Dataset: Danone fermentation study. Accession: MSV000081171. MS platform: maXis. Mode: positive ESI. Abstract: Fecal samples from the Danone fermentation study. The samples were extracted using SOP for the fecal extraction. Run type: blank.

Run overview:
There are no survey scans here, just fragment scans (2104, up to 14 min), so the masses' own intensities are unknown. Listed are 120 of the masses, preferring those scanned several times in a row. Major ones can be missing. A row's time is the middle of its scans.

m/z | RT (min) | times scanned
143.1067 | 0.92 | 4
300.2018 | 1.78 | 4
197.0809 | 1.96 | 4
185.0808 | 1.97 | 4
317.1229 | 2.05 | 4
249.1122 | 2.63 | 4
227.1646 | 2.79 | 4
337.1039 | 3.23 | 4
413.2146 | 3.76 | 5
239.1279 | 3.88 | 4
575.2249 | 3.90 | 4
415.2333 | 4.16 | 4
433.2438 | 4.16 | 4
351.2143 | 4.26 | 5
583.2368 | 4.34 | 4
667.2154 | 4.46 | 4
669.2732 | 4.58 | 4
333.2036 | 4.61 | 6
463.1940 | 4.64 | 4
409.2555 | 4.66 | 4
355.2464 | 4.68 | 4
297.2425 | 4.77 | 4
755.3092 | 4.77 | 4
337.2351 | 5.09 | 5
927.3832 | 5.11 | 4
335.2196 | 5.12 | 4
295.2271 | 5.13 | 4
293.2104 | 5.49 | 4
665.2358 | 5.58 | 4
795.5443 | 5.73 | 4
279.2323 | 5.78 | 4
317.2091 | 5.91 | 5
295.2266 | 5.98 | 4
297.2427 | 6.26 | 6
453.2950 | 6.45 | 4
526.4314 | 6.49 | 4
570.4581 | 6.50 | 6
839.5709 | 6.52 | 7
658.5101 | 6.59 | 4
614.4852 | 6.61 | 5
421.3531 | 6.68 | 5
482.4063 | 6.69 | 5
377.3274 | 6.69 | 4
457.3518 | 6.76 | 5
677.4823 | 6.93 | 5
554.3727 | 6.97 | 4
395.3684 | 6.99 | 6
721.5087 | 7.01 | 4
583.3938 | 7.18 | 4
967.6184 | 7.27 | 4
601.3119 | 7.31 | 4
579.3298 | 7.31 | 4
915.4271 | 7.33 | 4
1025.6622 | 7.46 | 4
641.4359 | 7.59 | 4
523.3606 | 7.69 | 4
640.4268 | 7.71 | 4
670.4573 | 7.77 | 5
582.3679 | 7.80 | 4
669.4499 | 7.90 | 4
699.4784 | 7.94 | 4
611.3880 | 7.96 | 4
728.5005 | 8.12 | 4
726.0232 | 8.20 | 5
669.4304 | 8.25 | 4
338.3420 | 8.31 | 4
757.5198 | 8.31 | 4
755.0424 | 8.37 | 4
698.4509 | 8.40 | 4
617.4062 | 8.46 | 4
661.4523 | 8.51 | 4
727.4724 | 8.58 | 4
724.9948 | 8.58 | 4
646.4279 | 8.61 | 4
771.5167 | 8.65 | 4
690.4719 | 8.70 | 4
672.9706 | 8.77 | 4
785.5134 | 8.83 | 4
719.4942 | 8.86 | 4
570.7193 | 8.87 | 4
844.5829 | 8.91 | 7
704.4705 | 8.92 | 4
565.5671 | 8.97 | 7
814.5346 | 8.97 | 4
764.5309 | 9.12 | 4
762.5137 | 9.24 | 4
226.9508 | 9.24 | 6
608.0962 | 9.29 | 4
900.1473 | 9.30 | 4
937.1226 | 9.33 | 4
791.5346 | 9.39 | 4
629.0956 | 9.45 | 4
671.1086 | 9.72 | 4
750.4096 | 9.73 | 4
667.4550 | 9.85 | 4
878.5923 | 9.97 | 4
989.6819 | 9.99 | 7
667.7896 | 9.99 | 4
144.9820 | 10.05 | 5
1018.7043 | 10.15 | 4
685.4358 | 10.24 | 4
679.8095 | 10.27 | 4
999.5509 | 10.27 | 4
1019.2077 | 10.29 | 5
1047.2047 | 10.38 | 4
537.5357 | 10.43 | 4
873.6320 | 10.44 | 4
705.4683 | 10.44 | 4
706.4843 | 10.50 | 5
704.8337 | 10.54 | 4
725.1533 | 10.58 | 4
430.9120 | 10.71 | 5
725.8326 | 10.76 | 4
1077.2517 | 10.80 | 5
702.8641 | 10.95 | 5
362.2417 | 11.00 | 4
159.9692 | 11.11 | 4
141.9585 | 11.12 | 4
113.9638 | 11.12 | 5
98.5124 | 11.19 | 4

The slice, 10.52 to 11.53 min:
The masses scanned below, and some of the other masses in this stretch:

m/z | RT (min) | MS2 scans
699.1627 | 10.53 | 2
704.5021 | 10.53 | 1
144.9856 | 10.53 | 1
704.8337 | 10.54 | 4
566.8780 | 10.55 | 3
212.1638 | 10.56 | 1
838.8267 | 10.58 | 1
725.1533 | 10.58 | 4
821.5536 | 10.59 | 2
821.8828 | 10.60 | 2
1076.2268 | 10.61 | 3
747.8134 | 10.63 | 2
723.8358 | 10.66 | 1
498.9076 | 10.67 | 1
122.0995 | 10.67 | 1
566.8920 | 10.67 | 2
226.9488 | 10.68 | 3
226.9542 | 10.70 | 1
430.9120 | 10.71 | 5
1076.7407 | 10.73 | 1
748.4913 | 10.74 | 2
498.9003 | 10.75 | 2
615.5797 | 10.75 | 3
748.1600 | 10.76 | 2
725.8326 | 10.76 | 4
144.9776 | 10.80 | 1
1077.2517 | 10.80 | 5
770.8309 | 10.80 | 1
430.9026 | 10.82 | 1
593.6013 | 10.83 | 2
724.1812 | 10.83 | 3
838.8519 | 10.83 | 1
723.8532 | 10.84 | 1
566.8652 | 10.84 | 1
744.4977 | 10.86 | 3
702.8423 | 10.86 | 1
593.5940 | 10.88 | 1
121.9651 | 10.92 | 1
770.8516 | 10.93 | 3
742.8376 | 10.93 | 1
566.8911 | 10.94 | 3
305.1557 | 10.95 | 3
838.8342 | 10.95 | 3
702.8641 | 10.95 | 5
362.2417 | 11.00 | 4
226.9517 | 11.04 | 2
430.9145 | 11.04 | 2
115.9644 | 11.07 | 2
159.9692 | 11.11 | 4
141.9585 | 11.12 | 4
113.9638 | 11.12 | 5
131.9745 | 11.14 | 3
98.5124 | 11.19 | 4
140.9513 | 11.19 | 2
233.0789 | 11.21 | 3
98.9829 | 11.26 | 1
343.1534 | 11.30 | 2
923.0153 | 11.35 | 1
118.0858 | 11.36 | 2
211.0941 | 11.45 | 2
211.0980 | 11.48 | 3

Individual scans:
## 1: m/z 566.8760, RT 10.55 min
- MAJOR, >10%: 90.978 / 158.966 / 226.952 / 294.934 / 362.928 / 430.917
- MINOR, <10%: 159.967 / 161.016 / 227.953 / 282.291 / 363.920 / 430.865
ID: Likely inorganic or metal-containing ion. Confidence 0.80.

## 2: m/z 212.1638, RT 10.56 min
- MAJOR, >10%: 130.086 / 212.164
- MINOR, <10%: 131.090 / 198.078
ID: Ion C12H22NO2+, likely [M+H]+ of C12H21NO2; structure open. Confidence 0.87.
Chance of each structure for C12H21NO2 [M+H]+: 19% cyclohexyl piperidine-2-carboxylate, O=C(OC1CCCCC1)C1CCCCN1; 8% 1-cyclohexylpiperidine-2-carboxylic acid, O=C(O)C1CCCCN1C1CCCCC1; 73% none of these
Peak assignments: 130.086 C6H12NO2+ (C6H10 lost); 212.164 precursor

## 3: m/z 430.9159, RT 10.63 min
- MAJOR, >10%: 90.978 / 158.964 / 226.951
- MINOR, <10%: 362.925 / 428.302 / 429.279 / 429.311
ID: Likely salt cluster ion. Confidence 0.80.

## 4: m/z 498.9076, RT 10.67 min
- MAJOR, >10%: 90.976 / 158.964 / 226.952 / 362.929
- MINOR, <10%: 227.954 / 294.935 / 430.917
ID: Likely inorganic or metal-containing ion. Confidence 0.80.

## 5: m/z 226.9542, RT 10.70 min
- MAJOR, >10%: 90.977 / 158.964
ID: Likely salt cluster ion. Confidence 0.97.

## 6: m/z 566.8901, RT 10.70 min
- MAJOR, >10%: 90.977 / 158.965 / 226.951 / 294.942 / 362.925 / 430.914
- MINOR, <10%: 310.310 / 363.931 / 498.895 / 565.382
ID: Likely salt cluster ion. Confidence 0.80.

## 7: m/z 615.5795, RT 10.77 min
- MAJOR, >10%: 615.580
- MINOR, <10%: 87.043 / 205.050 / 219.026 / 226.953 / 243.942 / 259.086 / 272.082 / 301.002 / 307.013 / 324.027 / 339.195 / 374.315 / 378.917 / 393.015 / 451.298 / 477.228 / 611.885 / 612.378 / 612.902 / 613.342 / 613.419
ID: Tentative composition C38H76N2NaO2+. This ion alone may not settle the call.

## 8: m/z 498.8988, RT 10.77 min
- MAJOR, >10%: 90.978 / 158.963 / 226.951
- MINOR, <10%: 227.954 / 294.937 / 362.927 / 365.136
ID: Likely salt cluster ion. Confidence 0.80.

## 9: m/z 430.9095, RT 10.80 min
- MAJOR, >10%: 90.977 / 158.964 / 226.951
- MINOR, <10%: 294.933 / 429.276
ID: Likely inorganic or metal-containing ion. Confidence 0.80.

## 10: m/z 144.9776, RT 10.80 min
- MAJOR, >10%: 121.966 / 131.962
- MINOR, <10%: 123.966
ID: Likely inorganic or metal-containing ion. Confidence 0.80.

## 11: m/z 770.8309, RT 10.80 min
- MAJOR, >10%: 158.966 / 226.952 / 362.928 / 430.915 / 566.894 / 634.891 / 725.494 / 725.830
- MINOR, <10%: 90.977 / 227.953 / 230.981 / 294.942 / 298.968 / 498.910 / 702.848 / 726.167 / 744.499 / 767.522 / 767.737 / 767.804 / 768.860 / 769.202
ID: Likely salt cluster ion: C10H14O22Na9K2+. Confidence 0.58.

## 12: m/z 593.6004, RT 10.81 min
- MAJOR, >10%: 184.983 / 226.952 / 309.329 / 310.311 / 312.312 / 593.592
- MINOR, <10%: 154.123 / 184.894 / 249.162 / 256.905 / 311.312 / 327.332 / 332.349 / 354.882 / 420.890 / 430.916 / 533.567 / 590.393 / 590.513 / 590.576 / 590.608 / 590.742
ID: Ion C38H77N2O2+, likely [M+H]+ of C38H76N2O2; structure open. This scan alone may not settle the call. Confidence 0.76.
Chance of each structure for C38H76N2O2 [M+H]+: 39% CCCCCCCCCCCCCCCCCC(=O)NCCNC(=O)CCCCCCCCCCCCCCCCC; 7% CC(C)CCCCCCCCCCCCCCC(=O)NCCNC(=O)CCCCCCCCCCCCCCC(C)C; 54% none of these
Peak assignments: 154.123 C9H16NO+; 310.311 C20H40NO+; 533.567 C37H73O+ (CH4N2O lost)

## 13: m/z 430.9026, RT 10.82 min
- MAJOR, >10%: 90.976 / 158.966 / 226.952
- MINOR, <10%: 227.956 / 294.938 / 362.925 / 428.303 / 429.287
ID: Likely inorganic or metal-containing ion. Confidence 0.80.

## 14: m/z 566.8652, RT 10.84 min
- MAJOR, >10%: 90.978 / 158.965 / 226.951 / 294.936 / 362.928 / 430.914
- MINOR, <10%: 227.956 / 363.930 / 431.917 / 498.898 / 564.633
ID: Likely inorganic or metal-containing ion. Confidence 0.80.

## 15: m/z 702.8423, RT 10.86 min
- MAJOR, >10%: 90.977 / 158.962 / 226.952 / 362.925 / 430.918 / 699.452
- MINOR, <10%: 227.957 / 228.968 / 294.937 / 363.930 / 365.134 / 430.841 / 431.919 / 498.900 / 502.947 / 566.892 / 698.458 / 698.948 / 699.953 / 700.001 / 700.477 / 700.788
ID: Likely salt cluster ion: C7H9N2O21Na9K+. Confidence 0.57.

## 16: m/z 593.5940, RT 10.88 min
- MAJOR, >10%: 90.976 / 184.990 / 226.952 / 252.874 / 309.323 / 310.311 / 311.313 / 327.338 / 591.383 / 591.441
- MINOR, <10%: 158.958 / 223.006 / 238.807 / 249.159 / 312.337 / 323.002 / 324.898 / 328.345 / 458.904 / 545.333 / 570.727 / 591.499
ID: Tentative composition C38H77N2O2+. This scan alone may not settle the call.

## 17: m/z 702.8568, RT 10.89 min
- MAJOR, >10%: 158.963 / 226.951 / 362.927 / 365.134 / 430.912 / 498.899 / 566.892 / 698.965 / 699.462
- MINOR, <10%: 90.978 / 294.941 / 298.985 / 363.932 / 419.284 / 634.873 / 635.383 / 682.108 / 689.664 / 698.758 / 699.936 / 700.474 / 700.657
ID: Likely salt cluster ion: C10H6O16F6Na9+. Confidence 0.91.

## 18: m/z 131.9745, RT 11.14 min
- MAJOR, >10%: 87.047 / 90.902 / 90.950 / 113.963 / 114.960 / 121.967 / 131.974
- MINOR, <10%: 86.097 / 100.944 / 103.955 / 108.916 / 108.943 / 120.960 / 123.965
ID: Likely inorganic or metal-containing ion. Confidence 0.80.

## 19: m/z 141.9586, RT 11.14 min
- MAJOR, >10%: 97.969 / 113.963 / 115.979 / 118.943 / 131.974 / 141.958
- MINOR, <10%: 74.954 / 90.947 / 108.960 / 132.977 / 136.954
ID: Likely inorganic or metal-containing ion. Confidence 0.80.

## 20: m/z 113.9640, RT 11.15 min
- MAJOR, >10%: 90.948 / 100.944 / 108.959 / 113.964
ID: Likely iron adduct ion: FeC2H4NO+. Confidence 0.96.

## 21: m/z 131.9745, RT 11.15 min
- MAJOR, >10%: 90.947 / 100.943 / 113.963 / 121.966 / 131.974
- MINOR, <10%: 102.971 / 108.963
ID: Likely inorganic or metal-containing ion. This scan alone may not settle the call. Confidence 0.78.

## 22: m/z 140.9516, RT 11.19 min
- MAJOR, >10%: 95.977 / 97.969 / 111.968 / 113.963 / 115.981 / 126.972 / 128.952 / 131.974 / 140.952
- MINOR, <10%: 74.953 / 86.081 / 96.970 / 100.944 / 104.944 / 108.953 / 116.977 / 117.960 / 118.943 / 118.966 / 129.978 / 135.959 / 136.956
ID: Likely inorganic or metal-containing ion. Confidence 0.80.

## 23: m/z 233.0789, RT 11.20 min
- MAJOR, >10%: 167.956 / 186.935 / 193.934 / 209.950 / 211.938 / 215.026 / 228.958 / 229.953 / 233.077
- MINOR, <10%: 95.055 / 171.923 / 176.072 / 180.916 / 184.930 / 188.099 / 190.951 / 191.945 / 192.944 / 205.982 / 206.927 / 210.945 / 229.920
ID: Tentative composition C11H14NaO4+. This ion alone may not settle the call. Some main peaks are unassigned, so the spectrum may be mixed.

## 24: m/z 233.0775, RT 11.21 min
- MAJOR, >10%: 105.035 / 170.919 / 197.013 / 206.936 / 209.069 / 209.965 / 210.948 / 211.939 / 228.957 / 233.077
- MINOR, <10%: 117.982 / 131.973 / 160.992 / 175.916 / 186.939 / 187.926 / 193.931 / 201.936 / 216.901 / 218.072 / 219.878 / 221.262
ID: Tentative composition C11H14NaO4+. This ion alone may not settle the call. Some main peaks are unassigned, so the spectrum may be mixed.

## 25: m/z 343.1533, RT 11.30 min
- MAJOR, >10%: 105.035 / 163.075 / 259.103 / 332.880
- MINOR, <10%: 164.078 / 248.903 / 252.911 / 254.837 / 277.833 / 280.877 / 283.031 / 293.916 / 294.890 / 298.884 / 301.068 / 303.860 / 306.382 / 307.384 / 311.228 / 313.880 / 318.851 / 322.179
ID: Likely Di(propylene glycol) dibenzoate, CC(COCC(C)OC(=O)c1ccccc1)OC(=O)c1ccccc1 or a close isomer (C20H22O5, [M+H]+). Confidence 0.75.
Chance of each structure for C20H22O5 [M+H]+: 43% Di(propylene glycol) dibenzoate, CC(COCC(C)OC(=O)c1ccccc1)OC(=O)c1ccccc1; 7% 2-(2-benzoyloxypropoxy)propyl benzoate, CC(COC(=O)c1ccccc1)OCC(C)OC(=O)c1ccccc1; 6% 3-(3-benzoyloxypropoxy)propyl benzoate, O=C(OCCCOCCCOC(=O)c1ccccc1)c1ccccc1; 44% none of these
Peak assignments: 163.075 C10H11O2+ (C10H12O3 lost)

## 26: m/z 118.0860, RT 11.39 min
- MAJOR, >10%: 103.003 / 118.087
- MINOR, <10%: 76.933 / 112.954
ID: Composition C5H12NO2+; not identified further.

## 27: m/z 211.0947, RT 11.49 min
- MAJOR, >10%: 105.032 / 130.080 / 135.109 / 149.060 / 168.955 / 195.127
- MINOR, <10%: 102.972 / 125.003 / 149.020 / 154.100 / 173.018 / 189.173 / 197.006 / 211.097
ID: Tentative composition C9H16NaO4+. This scan alone may not settle the call.

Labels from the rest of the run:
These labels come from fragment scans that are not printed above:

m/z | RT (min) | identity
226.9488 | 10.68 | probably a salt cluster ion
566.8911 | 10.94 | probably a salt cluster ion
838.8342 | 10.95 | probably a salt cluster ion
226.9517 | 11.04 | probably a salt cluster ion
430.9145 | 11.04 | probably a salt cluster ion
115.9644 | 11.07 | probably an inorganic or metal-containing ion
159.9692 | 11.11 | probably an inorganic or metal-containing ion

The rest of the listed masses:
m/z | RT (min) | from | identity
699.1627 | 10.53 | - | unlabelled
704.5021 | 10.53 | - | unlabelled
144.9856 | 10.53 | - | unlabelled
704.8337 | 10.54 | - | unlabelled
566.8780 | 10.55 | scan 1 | probably an inorganic or metal-containing ion
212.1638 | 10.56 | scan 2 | probably C12H21NO2 [M+H]+
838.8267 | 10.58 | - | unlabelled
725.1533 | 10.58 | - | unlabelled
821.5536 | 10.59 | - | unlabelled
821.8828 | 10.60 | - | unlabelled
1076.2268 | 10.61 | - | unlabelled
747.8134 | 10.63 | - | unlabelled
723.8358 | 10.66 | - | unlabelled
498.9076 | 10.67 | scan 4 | probably an inorganic or metal-containing ion
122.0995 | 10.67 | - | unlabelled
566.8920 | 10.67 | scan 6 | probably a salt cluster ion
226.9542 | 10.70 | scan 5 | probably a salt cluster ion
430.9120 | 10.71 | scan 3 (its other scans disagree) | probably a salt cluster ion
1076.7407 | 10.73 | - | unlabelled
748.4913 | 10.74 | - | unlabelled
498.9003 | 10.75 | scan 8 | probably a salt cluster ion
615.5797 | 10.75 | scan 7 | tentatively C38H76N2NaO2+
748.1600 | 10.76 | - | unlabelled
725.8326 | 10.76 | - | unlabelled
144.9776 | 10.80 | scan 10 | probably an inorganic or metal-containing ion
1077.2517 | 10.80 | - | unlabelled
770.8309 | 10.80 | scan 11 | probably a salt cluster ion
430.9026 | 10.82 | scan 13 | probably an inorganic or metal-containing ion
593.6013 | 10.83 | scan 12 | probably C38H76N2O2 [M+H]+
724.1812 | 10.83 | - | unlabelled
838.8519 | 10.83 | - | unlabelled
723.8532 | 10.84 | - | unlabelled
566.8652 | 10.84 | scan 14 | probably an inorganic or metal-containing ion
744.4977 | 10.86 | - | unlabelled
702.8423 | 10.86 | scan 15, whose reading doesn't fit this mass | unlabelled
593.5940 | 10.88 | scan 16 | tentatively C38H77N2O2+
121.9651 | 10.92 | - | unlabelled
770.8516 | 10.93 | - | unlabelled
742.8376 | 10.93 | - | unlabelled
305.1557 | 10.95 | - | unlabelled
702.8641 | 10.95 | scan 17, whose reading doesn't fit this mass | unlabelled
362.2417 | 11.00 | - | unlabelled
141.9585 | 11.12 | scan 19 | probably an inorganic or metal-containing ion
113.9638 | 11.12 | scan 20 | probably an iron adduct ion
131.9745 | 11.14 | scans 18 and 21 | probably an inorganic or metal-containing ion
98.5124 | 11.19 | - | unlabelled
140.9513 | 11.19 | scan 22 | probably an inorganic or metal-containing ion
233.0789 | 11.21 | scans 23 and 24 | tentatively C11H14NaO4+ (the spectrum may be mixed)
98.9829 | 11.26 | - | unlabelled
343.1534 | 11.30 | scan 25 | likely Di(propylene glycol) dibenzoate or an isomer, C20H22O5 [M+H]+, usually a lab contaminant
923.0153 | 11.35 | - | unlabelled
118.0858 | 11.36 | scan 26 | probably C5H12NO2+
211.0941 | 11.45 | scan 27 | tentatively C9H16NaO4+
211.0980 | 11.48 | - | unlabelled